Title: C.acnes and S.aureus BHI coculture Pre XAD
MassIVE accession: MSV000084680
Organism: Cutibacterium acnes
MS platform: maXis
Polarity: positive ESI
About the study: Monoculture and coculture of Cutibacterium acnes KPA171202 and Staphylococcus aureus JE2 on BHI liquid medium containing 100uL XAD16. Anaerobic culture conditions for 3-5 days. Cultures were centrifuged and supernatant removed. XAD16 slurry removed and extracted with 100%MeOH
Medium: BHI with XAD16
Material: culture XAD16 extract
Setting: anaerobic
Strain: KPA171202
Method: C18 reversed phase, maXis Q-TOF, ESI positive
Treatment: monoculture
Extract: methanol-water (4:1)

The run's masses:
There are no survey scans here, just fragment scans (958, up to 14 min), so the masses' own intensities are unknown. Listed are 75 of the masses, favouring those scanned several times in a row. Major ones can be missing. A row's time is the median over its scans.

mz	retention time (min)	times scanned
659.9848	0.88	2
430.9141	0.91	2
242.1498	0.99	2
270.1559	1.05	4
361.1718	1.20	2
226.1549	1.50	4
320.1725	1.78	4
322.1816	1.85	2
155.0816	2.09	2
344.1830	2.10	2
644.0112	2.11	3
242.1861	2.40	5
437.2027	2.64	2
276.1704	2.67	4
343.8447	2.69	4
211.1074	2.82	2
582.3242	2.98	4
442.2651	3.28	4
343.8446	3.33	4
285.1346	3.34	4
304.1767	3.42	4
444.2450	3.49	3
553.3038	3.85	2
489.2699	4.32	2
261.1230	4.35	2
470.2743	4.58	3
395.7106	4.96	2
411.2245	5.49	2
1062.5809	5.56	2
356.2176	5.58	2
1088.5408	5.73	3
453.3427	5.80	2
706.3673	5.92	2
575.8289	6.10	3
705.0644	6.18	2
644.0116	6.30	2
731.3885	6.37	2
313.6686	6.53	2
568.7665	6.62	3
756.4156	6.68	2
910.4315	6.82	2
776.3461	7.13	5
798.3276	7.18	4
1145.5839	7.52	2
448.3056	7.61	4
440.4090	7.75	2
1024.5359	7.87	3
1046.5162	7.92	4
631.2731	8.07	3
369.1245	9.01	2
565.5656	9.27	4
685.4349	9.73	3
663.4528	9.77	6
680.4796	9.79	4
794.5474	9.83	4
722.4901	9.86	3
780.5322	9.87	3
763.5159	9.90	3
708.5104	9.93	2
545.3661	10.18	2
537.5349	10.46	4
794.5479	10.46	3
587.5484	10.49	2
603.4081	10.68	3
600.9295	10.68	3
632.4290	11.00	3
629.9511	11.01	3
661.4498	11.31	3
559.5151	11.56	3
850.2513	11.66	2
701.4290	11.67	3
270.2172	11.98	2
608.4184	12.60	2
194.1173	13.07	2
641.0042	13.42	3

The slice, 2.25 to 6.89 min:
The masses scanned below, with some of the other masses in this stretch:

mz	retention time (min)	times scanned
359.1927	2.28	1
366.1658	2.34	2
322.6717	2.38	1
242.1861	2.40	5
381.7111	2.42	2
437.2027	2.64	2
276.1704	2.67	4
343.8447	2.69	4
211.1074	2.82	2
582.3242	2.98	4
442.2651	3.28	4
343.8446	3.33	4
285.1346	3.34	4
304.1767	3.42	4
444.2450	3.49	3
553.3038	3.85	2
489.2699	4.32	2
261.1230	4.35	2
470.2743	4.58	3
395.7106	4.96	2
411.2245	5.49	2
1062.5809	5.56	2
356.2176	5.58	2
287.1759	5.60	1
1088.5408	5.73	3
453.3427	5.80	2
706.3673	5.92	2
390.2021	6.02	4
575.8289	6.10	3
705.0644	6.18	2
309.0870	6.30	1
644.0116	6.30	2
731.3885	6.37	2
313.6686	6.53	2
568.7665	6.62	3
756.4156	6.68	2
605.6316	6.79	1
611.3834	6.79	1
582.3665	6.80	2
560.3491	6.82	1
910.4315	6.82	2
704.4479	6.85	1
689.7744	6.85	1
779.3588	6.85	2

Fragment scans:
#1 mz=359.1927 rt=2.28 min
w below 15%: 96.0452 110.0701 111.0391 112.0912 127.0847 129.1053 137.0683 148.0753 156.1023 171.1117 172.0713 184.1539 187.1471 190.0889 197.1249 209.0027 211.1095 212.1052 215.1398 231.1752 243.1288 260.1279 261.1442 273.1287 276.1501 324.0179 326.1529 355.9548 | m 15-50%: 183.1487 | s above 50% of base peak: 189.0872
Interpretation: Ion formula probably C18H28N2NaO4+. A better scan would help confirm this. Estimated probability 0.77.
Annotated peaks:
  96.0452: C5H6NO+
  127.0847: C4H12N2NaO+
  137.0683: C5H10N2NaO+
  148.0753: C9H10NO+
  156.1023: C8H14NO2+
  171.1117: C8H15N2O2+
  183.1487: C10H19N2O+
  187.1471: C14H19+
  189.0872: C7H13N2O4+
  211.1095: C13H16NaO+
  212.1052: C12H15NNaO+
  231.1752: C16H23O+
  260.1279: C15H18NO3+

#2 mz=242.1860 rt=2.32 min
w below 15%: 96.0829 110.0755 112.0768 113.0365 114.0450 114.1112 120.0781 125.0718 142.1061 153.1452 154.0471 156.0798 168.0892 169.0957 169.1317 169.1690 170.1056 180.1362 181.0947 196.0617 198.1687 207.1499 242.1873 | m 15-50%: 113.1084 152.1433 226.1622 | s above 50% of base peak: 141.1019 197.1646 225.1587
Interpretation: Composition C12H24N3O2+; not identified further. A better scan would help confirm this. Estimated probability 0.92.
Annotated peaks:
  125.0718: C6H9N2O+
  141.1019: C7H13N2O+
  152.1433: C10H18N+ (C2H6N2O2 lost)
  169.1690: C10H21N2+ (C2H3NO2 lost)
  197.1646: C11H21N2O+ (CH3NO lost)
  207.1499: C12H19N2O+ (H2O + NH3 lost)
  225.1587: C12H21N2O2+ (NH3 lost)
  242.1873: precursor
Ranked candidates for C12H23N3O2 [M+H]+:
  3-(4-aminobutyl)-6-(2-methylpropyl)piperazine-2,5-dione, CC(C)CC1NC(=O)C(CCCCN)NC1=O, p=0.33
  3-(4-aminobutyl)-6-[(2S)-butan-2-yl]piperazine-2,5-dione, CCC(C)C1NC(=O)C(CCCCN)NC1=O (in silico), p=0.08
  none of these, p=0.59

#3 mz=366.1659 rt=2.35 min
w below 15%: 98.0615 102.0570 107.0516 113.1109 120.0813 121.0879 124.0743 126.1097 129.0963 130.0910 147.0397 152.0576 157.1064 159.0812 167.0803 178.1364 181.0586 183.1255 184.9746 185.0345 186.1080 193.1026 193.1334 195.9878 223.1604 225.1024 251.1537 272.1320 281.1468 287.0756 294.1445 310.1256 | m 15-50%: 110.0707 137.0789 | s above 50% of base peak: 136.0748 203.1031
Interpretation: Likely formula C17H23N3O6 ([M+H]+, ion C17H24N3O6+). Estimated probability 0.80.
Annotated peaks:
  110.0707: C5H8N3+
  120.0813: C8H10N+
  136.0748: C8H10NO+
  147.0397: C4H7N2O4+
  159.0812: C11H11O+
  193.1334: C11H17N2O+
  203.1031: C8H15N2O4+
  225.1024: C14H13N2O+
  294.1445: C14H20N3O4+ (C3H4O2 lost)
Ranked candidates for C17H23N3O6 [M+H]+:
  Tyr-Ser-Pro, NC(Cc1ccc(O)cc1)C(=O)NC(CO)C(=O)N1CCCC1C(=O)O, p=0.07
  NC(Cc1ccc(O)cc1)C(=O)NC(CC(=O)O)C(=O)N1CCCC1O, p=0.03
  none of these, p=0.90

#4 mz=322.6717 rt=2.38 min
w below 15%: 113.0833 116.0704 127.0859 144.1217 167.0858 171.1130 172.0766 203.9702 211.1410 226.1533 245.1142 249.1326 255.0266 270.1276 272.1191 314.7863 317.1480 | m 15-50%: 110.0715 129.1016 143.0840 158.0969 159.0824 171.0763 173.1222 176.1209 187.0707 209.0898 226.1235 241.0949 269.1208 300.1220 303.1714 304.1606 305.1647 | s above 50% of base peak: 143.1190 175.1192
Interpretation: Small ions: 116.0704 C5H10NO2+, 110.0715 C5H8N3+. Possible markers: 110.0715 (histidine immonium). No confident formula. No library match.

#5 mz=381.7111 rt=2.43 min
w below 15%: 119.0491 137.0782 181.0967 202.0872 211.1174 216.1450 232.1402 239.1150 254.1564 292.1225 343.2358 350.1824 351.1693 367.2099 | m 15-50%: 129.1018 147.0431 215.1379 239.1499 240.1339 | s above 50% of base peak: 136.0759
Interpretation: Small ions: 136.0759 C8H10NO+, 129.1018 C6H13N2O+. Possible markers: 136.0759 (tyrosine immonium). No confident formula. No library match.

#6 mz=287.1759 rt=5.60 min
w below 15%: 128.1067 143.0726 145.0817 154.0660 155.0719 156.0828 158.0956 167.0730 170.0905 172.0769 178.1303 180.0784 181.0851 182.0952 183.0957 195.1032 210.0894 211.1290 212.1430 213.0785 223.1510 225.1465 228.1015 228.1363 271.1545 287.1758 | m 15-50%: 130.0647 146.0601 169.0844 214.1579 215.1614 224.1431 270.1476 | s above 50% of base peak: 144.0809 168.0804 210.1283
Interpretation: Tentatively CCCCCC1NC(C(=O)O)Cc2c1[nH]c1ccccc21 or a related isomer (C17H22N2O2, [M+H]+). Estimated probability 0.51.
Annotated peaks:
  128.1067: C7H14NO+
  130.0647: C9H8N+
  144.0809: C10H10N+
  146.0601: C9H8NO+
  154.0660: C11H8N+
  158.0956: C11H12N+
  168.0804: C12H10N+
  210.1283: C15H16N+ (C2H7NO2 lost)
  212.1430: C15H18N+ (C2H5NO2 lost)
  214.1579: C15H20N+ (C2H3NO2 lost)
  224.1431: C16H18N+ (CH5NO2 lost)
  228.1015: C14H14NO2+ (C3H9N lost)
  287.1758: precursor
Ranked candidates for C17H22N2O2 [M+H]+:
  CCCCCC1NC(C(=O)O)Cc2c1[nH]c1ccccc21, p=0.39
  none of these, p=0.61

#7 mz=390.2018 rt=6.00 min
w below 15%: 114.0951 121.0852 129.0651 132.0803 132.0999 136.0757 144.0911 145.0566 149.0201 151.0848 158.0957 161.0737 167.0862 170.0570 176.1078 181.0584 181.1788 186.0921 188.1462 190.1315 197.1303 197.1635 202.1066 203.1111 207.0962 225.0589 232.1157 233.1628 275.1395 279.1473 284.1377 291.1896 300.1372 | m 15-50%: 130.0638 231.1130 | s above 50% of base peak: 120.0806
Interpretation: Ion formula probably C20H28N3O5+. Estimated probability 0.85.
Annotated peaks:
  120.0806: C8H10N+
  132.0803: C9H10N+
  136.0757: C8H10NO+
  176.1078: C11H14NO+
  186.0921: C12H12NO+
  202.1066: C9H16NO4+
  231.1130: C13H15N2O2+

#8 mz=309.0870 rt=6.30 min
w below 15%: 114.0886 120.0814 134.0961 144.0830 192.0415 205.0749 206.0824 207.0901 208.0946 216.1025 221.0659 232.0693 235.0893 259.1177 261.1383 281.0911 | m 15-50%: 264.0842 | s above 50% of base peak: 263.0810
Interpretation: Likely formula C17H12N2O4 ([M+H]+, ion C17H13N2O4+). A better scan would help confirm this. Estimated probability 0.80.
Annotated peaks:
  205.0749: C14H9N2+
  263.0810: C16H11N2O2+ (CH2O2 lost)
  281.0911: C16H13N2O3+ (CO lost)
Ranked candidates for C17H12N2O4 [M+H]+:
  Flazin, O=C(O)c1cc2c([nH]c3ccccc32)c(-c2ccc(CO)o2)n1, p=0.34
  none of these, p=0.66

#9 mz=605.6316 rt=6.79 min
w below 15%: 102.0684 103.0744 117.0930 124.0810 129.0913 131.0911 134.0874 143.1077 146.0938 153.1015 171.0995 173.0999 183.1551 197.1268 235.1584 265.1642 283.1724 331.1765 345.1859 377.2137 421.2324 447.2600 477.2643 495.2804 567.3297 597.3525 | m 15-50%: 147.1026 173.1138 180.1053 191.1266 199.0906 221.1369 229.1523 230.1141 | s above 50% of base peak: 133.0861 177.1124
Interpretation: Small ions: 133.0861 C6H13O3+, 129.0913 C7H13O2+. Possible markers: 133.0861 (polyethylene glycol unit). No confident formula. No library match.

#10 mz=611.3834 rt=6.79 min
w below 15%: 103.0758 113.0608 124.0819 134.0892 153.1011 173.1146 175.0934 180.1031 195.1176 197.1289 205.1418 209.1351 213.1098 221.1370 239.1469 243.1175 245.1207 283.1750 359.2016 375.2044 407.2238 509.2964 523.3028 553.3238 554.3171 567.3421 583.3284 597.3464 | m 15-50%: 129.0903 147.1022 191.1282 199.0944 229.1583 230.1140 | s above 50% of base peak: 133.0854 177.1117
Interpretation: Tentatively CCCCCCCCC=CCCCCCCCCOCCOCCOCCOCCOCCOC(=O)CS(=O)(=O)O or a related isomer (C30H58O10S, [M+H]+). A better scan would help confirm this. Estimated probability 0.63.
Annotated peaks:
  103.0758: C5H11O2+
  129.0903: C7H13O2+
  133.0854: C6H13O3+
  147.1022: C7H15O3+
  177.1117: C8H17O4+
  191.1282: C9H19O4+
  195.1176: C15H15+
  209.1351: C13H21S+
  229.1583: C16H21O+
  239.1469: C14H23OS+
  243.1175: C19H15+
  245.1207: C12H21O3S+
  283.1750: C12H27O7+

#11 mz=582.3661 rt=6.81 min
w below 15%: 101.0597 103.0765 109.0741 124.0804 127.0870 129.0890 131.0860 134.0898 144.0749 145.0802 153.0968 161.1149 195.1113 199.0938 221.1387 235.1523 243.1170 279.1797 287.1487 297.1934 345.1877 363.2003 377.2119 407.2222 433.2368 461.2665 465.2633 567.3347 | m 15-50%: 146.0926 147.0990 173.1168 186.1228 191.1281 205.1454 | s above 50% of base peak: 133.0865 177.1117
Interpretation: Small ions: 173.1168 C9H17O3+, 146.0926 C5H12N3O2+, 131.0860 C10H11+, 127.0870 C6H11N2O+, 101.0597 C5H9O2+. No confident formula. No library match.

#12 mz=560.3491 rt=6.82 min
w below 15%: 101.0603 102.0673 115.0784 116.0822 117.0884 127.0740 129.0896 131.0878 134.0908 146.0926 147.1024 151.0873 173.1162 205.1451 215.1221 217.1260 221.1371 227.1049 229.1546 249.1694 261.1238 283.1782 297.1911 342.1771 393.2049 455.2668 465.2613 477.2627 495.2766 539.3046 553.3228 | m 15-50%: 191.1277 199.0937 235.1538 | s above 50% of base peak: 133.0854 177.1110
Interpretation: Small ions: 146.0926 C5H12N3O2+, 133.0854 C6H13O3+, 116.0822 C4H10N3O+. Possible markers: 133.0854 (polyethylene glycol unit). No confident formula. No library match.

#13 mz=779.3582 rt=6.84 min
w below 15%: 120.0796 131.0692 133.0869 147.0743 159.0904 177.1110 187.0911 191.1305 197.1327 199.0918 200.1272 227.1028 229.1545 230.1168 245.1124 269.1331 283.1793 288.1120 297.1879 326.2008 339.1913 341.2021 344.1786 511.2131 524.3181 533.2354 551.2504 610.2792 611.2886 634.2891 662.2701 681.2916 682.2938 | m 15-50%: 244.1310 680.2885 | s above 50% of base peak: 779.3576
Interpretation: Ion formula probably C37H52N6NaO11+. This ion alone may not settle the call. Estimated probability 0.76.
Annotated peaks:
  197.1327: C15H17+
  200.1272: C10H18NO3+
  227.1028: C10H15N2O4+
  229.1545: C11H21N2O3+
  230.1168: C14H16NO2+
  244.1310: C13H19NNaO2+
  297.1879: C9H25N6O5+
  344.1786: C13H27N3NaO6+
  611.2886: C26H44N4NaO11+
  680.2885: C32H43N5NaO10+ (C5H9NO lost)
  779.3576: precursor

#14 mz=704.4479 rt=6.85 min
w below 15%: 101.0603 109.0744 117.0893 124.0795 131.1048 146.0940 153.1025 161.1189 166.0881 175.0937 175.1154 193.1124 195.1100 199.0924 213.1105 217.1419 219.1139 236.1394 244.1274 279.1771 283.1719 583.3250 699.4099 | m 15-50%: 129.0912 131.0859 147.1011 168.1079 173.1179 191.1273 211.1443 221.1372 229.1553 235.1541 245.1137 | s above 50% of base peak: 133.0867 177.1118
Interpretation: Small ions: 153.1025 C8H13N2O+, 147.1011 C7H15O3+, 131.0859 C10H11+, 129.0912 C7H13O2+. No confident formula. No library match.

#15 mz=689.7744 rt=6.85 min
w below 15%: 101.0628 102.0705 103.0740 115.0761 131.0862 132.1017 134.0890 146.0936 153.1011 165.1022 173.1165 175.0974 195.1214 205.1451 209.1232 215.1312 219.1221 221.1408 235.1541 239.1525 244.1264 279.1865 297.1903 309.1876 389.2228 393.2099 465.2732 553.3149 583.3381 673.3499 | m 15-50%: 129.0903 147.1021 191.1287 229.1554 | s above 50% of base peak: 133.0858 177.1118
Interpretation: Small ions: 133.0858 C6H13O3+, 132.1017 C6H14NO2+. Possible markers: 133.0858 (polyethylene glycol unit). No confident formula. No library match.

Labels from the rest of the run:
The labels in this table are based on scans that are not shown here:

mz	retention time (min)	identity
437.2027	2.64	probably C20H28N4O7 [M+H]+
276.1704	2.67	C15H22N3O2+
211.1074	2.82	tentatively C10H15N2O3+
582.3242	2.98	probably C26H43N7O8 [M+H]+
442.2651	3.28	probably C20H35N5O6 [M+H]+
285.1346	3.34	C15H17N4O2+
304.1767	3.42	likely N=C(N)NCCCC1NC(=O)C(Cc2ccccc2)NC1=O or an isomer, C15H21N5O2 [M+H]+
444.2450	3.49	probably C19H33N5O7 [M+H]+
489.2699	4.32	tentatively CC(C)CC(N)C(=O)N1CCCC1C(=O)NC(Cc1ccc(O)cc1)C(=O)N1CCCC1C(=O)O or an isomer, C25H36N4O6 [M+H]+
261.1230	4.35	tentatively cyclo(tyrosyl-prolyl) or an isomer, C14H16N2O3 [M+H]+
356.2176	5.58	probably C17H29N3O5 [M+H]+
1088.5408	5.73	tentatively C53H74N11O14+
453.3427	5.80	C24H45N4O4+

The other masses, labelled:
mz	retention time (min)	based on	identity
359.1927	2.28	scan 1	tentatively C18H28N2NaO4+
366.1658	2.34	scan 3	probably C17H23N3O6 [M+H]+
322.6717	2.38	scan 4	unassigned
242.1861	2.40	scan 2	probably C12H24N3O2+
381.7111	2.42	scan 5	unassigned
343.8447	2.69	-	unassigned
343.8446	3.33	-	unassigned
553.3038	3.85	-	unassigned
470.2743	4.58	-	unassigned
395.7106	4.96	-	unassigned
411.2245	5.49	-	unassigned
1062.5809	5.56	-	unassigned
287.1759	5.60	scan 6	tentatively CCCCCC1NC(C(=O)O)Cc2c1[nH]c1ccccc21 or an isomer, C17H22N2O2 [M+H]+
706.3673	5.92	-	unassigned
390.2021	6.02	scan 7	tentatively C20H28N3O5+
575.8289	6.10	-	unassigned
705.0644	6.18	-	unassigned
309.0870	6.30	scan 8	probably C17H12N2O4 [M+H]+
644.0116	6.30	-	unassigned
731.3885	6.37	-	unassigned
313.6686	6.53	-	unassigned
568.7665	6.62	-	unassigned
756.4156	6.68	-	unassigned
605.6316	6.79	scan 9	unassigned
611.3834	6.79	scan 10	tentatively CCCCCCCCC=CCCCCCCCCOCCOCCOCCOCCOCCOC(=O)CS(=O)(=O)O or an isomer, C30H58O10S [M+H]+, usually a lab contaminant
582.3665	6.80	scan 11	unassigned
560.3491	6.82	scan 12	unassigned
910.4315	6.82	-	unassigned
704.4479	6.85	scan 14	unassigned
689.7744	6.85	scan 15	unassigned
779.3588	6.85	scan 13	tentatively C37H52N6NaO11+